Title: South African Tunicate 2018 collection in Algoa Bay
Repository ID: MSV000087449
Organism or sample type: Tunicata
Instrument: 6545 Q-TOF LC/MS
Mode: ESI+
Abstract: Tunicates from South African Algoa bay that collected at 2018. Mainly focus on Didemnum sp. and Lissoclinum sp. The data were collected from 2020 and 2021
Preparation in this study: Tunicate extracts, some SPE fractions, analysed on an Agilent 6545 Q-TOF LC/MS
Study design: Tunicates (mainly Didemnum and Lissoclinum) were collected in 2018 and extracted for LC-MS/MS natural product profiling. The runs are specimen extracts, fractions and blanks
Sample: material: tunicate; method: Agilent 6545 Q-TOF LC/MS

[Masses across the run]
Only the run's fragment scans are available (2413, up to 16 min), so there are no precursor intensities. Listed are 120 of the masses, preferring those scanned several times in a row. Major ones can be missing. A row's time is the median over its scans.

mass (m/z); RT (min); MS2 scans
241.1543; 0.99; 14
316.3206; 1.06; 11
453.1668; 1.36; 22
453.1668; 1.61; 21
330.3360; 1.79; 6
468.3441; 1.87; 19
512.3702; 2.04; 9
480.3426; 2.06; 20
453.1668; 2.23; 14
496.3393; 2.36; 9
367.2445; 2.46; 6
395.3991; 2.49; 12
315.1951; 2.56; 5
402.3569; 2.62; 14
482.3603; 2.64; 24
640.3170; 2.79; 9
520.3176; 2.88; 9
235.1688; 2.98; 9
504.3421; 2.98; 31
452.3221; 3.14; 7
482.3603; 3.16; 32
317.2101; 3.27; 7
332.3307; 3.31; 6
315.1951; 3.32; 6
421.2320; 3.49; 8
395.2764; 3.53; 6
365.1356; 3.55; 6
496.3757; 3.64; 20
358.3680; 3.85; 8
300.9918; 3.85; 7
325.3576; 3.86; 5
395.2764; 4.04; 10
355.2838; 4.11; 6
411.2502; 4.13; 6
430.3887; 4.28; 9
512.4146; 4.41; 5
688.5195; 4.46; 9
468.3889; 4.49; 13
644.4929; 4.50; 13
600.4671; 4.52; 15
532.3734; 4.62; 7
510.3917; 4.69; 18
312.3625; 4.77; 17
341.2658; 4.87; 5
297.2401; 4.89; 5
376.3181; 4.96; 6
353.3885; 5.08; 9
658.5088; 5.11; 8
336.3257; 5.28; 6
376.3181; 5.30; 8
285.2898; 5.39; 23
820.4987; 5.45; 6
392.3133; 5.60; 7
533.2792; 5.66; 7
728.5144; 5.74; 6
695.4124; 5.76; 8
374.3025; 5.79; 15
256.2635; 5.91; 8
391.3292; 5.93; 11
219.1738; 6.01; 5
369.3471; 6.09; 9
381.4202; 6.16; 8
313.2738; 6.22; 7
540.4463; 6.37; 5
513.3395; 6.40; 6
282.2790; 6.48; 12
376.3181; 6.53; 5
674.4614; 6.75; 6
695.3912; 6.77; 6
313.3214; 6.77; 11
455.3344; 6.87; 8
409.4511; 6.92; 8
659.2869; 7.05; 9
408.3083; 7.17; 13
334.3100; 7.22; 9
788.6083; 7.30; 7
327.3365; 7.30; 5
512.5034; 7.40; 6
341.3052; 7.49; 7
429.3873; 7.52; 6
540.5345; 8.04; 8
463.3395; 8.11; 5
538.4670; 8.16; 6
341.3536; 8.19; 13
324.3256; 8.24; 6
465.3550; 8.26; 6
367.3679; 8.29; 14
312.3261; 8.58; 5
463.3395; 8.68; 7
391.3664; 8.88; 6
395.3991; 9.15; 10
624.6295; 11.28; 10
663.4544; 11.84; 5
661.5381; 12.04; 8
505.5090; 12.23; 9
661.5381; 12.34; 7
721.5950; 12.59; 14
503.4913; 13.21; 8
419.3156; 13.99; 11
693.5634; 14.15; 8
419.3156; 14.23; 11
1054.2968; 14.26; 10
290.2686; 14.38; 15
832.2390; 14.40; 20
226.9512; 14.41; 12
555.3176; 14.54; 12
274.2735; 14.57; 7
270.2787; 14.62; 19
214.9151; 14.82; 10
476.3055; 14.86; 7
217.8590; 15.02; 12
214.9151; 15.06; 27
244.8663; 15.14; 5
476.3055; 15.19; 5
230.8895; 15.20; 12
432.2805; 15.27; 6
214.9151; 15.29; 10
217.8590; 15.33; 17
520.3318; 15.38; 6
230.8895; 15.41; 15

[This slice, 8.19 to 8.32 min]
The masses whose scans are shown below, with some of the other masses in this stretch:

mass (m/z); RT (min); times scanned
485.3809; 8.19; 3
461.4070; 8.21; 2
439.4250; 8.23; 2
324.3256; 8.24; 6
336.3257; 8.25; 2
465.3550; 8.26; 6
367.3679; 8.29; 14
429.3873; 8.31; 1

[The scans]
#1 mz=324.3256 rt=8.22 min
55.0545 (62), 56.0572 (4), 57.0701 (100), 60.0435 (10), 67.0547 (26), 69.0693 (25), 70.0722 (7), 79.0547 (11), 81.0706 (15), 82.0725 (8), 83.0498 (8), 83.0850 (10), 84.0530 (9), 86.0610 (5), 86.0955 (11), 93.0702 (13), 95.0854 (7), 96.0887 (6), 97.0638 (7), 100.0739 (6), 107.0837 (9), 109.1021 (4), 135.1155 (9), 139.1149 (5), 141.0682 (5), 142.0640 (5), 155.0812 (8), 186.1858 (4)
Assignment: Ion formula probably C21H42NO+.
Peak assignments:
97.0638 C6H9O+
95.0854 C7H11+
93.0702 C7H9+
86.0955 C5H12N+
83.0850 C6H11+
83.0498 C5H7O+
81.0706 C6H9+
79.0547 C6H7+
69.0693 C5H9+
67.0547 C5H7+
60.0435 C2H6NO+
57.0701 C4H9+
55.0545 C4H7+

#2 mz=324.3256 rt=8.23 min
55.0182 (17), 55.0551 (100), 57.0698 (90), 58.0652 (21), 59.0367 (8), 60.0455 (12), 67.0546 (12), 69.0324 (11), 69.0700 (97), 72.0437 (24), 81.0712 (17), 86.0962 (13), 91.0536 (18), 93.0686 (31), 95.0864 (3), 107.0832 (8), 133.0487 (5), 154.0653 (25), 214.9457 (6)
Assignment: Ion formula probably C21H42NO+.
Peak assignments:
91.0536 C7H7+
86.0962 C5H12N+
72.0437 C3H6NO+
69.0700 C5H9+
67.0546 C5H7+
58.0652 C3H8N+
57.0698 C4H9+
55.0551 C4H7+
55.0182 C3H3O+

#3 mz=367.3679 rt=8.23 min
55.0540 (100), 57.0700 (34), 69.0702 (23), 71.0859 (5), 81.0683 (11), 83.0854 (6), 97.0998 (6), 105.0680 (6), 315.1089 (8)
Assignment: Ion formula probably C23H47N2O+.
Peak assignments:
83.0854 C6H11+
71.0859 C5H11+
69.0702 C5H9+
57.0700 C4H9+
55.0540 C4H7+

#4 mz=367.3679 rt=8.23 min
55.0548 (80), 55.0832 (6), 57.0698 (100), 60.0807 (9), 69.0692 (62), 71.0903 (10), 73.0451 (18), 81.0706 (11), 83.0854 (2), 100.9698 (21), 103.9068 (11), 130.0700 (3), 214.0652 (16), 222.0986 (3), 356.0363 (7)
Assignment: Ion formula probably C23H47N2O+.
Peak assignments:
81.0706 C6H9+
69.0692 C5H9+
60.0807 C3H10N+
57.0698 C4H9+
55.0548 C4H7+

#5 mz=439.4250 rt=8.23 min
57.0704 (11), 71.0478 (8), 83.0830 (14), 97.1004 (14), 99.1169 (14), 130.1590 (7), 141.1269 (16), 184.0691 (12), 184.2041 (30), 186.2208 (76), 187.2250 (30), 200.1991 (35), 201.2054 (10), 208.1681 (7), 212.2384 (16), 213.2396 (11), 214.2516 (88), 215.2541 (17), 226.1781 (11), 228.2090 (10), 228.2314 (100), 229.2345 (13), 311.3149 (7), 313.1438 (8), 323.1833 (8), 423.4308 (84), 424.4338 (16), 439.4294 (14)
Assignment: Fragments with one fitting formula: 130.1590 C8H20N+, 99.1169 C7H15+, 97.1004 C7H13+, 57.0704 C4H9+. Ranked ion formulas (unconfirmed): C27H55N2O2+, score 0.34.

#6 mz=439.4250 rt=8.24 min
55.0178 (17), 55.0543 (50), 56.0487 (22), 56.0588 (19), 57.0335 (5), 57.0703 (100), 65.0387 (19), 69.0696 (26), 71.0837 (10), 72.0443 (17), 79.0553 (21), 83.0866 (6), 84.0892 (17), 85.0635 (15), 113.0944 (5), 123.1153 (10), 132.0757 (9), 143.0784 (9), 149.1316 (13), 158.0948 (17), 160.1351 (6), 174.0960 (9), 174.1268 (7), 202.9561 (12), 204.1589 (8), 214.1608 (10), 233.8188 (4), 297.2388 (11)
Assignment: Fragments with one fitting formula: 174.1268 C12H16N+, 149.1316 C11H17+, 72.0443 C3H6NO+, 69.0696 C5H9+, 65.0387 C5H5+, 57.0703 C4H9+, 56.0487 C3H6N+, 55.0543 C4H7+, 55.0178 C3H3O+. Ranked ion formulas (unconfirmed): C27H55N2O2+, score 0.23.

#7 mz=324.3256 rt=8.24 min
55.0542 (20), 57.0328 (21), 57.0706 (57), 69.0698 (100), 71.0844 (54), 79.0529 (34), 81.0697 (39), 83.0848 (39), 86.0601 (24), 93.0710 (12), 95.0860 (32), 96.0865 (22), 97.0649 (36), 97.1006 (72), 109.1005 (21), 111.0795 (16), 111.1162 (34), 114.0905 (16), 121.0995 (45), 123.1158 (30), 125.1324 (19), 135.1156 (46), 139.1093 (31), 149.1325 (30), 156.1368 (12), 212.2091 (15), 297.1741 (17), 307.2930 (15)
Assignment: Ion formula C21H42NO+; adduct and structure open.
Peak assignments:
149.1325 C11H17+
125.1324 C9H17+
123.1158 C9H15+
114.0905 C6H12NO+
111.1162 C8H15+
111.0795 C7H11O+
109.1005 C8H13+
97.1006 C7H13+
97.0649 C6H9O+
95.0860 C7H11+
86.0601 C4H8NO+
83.0848 C6H11+
81.0697 C6H9+
69.0698 C5H9+
57.0706 C4H9+
57.0328 C3H5O+
55.0542 C4H7+

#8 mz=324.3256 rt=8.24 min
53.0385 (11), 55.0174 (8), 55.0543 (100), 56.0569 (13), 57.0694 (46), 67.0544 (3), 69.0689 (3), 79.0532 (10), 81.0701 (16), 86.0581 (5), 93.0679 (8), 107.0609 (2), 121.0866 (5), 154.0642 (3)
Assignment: Ion formula C21H42NO+; adduct and structure open. This scan alone may not settle the call.
Peak assignments:
81.0701 C6H9+
79.0532 C6H7+
57.0694 C4H9+
55.0543 C4H7+
55.0174 C3H3O+
53.0385 C4H5+

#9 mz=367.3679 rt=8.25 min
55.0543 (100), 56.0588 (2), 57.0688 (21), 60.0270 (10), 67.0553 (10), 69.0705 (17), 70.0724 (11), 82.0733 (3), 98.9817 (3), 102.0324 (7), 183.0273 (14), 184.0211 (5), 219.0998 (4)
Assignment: Ion formula probably C23H47N2O+.
Peak assignments:
69.0705 C5H9+
55.0543 C4H7+

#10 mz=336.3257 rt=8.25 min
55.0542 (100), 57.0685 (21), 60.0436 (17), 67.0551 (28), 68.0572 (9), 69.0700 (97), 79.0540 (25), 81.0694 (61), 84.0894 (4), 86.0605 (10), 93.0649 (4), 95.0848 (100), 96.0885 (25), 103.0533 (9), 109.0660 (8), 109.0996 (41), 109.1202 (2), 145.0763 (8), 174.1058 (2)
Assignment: Ion formula C22H42NO+; adduct and structure open.
Peak assignments:
103.0533 C8H7+
95.0848 C7H11+
86.0605 C4H8NO+
81.0694 C6H9+
79.0540 C6H7+
69.0700 C5H9+
67.0551 C5H7+
60.0436 C2H6NO+
55.0542 C4H7+

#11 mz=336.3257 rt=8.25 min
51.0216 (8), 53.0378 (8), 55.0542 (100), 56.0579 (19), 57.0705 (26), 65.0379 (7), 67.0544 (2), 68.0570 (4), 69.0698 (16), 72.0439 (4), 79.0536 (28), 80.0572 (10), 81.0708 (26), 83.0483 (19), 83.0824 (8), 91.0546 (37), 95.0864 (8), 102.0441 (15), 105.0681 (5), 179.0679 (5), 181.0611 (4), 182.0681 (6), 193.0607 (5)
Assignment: Ion formula C22H42NO+; adduct and structure open.
Peak assignments:
95.0864 C7H11+
91.0546 C7H7+
83.0483 C5H7O+
81.0708 C6H9+
79.0536 C6H7+
69.0698 C5H9+
65.0379 C5H5+
57.0705 C4H9+
55.0542 C4H7+
53.0378 C4H5+

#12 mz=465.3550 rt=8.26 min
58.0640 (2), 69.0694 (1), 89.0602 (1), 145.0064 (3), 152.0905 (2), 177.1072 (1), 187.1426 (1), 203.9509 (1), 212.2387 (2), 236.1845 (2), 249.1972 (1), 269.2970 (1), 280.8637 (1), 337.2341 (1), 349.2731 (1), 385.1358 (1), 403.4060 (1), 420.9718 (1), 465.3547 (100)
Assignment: Ion formula C26H50NaO5+; adduct and structure open. This ion alone may not settle the call.

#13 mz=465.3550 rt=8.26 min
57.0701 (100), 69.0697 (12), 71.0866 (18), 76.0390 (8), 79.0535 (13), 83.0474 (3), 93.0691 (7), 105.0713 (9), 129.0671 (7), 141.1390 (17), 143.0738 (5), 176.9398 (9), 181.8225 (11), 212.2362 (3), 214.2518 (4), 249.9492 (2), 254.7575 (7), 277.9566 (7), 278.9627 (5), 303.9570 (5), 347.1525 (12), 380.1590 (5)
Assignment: C26H50NaO5+; most likely C26H50O5 as [M+Na]+. No structure assigned. This ion alone may not settle the call.
Peak assignments:
93.0691 C7H9+
79.0535 C6H7+
69.0697 C5H9+
57.0701 C4H9+

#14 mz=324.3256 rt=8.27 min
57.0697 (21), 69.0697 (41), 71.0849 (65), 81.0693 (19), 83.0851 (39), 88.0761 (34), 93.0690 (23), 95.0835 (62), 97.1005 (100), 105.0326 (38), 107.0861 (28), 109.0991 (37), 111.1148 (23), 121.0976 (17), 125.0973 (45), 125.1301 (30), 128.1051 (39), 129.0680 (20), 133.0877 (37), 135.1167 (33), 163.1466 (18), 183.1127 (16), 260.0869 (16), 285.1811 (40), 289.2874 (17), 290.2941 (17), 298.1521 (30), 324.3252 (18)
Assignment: Ion formula C21H42NO+; adduct and structure open.

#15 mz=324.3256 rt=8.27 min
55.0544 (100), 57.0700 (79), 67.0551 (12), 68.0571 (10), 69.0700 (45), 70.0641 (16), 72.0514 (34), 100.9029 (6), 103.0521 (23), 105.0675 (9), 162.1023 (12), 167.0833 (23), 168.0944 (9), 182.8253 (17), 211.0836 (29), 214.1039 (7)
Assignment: Ion formula probably C21H42NO+.
Peak assignments:
70.0641 C4H8N+
69.0700 C5H9+
67.0551 C5H7+
57.0700 C4H9+
55.0544 C4H7+

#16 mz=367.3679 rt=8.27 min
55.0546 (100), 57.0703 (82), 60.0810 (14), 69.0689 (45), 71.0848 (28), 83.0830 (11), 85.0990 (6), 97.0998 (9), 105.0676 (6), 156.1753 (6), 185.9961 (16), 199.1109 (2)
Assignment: Ion formula probably C23H47N2O+.
Peak assignments:
156.1753 C10H22N+
71.0848 C5H11+
69.0689 C5H9+
60.0810 C3H10N+
57.0703 C4H9+
55.0546 C4H7+

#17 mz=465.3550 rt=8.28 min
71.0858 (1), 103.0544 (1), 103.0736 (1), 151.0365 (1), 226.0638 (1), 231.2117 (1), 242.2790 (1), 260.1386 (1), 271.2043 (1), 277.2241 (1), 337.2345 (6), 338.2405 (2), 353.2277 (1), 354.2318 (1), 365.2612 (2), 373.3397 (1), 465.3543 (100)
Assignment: C26H50NaO5+; most likely C26H50O5 as [M+Na]+. No structure assigned. Likely class: Fatty Acyls. This ion alone may not settle the call.
Peak assignments:
465.3543 C26H50NaO5+ (precursor)
353.2277 C18H34NaO5+
337.2345 C18H34NaO4+
231.2117 C17H27+
151.0365 C6H8NaO3+
103.0544 C8H7+
71.0858 C5H11+

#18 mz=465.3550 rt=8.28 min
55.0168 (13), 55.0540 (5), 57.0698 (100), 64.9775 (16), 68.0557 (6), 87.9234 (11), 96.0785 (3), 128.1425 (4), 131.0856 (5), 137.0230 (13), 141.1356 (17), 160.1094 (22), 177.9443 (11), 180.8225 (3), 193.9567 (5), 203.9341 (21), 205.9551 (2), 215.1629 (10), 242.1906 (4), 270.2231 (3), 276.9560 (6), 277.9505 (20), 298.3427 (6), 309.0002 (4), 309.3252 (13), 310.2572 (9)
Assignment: C26H50NaO5+; most likely C26H50O5 as [M+Na]+. No structure assigned. Likely class: Fatty Acyls. This ion alone may not settle the call.
Peak assignments:
215.1629 C12H23O3+
131.0856 C10H11+
57.0698 C4H9+
55.0540 C4H7+
55.0168 C3H3O+

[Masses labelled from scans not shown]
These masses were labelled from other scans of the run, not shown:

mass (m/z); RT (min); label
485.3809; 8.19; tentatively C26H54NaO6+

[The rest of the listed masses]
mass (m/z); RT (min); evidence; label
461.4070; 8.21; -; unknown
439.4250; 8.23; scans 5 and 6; unknown
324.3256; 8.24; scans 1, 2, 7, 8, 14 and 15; tentatively C21H42NO+
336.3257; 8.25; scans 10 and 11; C22H42NO+
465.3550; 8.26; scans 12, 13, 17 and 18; probably C26H50O5 [M+Na]+
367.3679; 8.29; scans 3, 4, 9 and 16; tentatively C23H47N2O+
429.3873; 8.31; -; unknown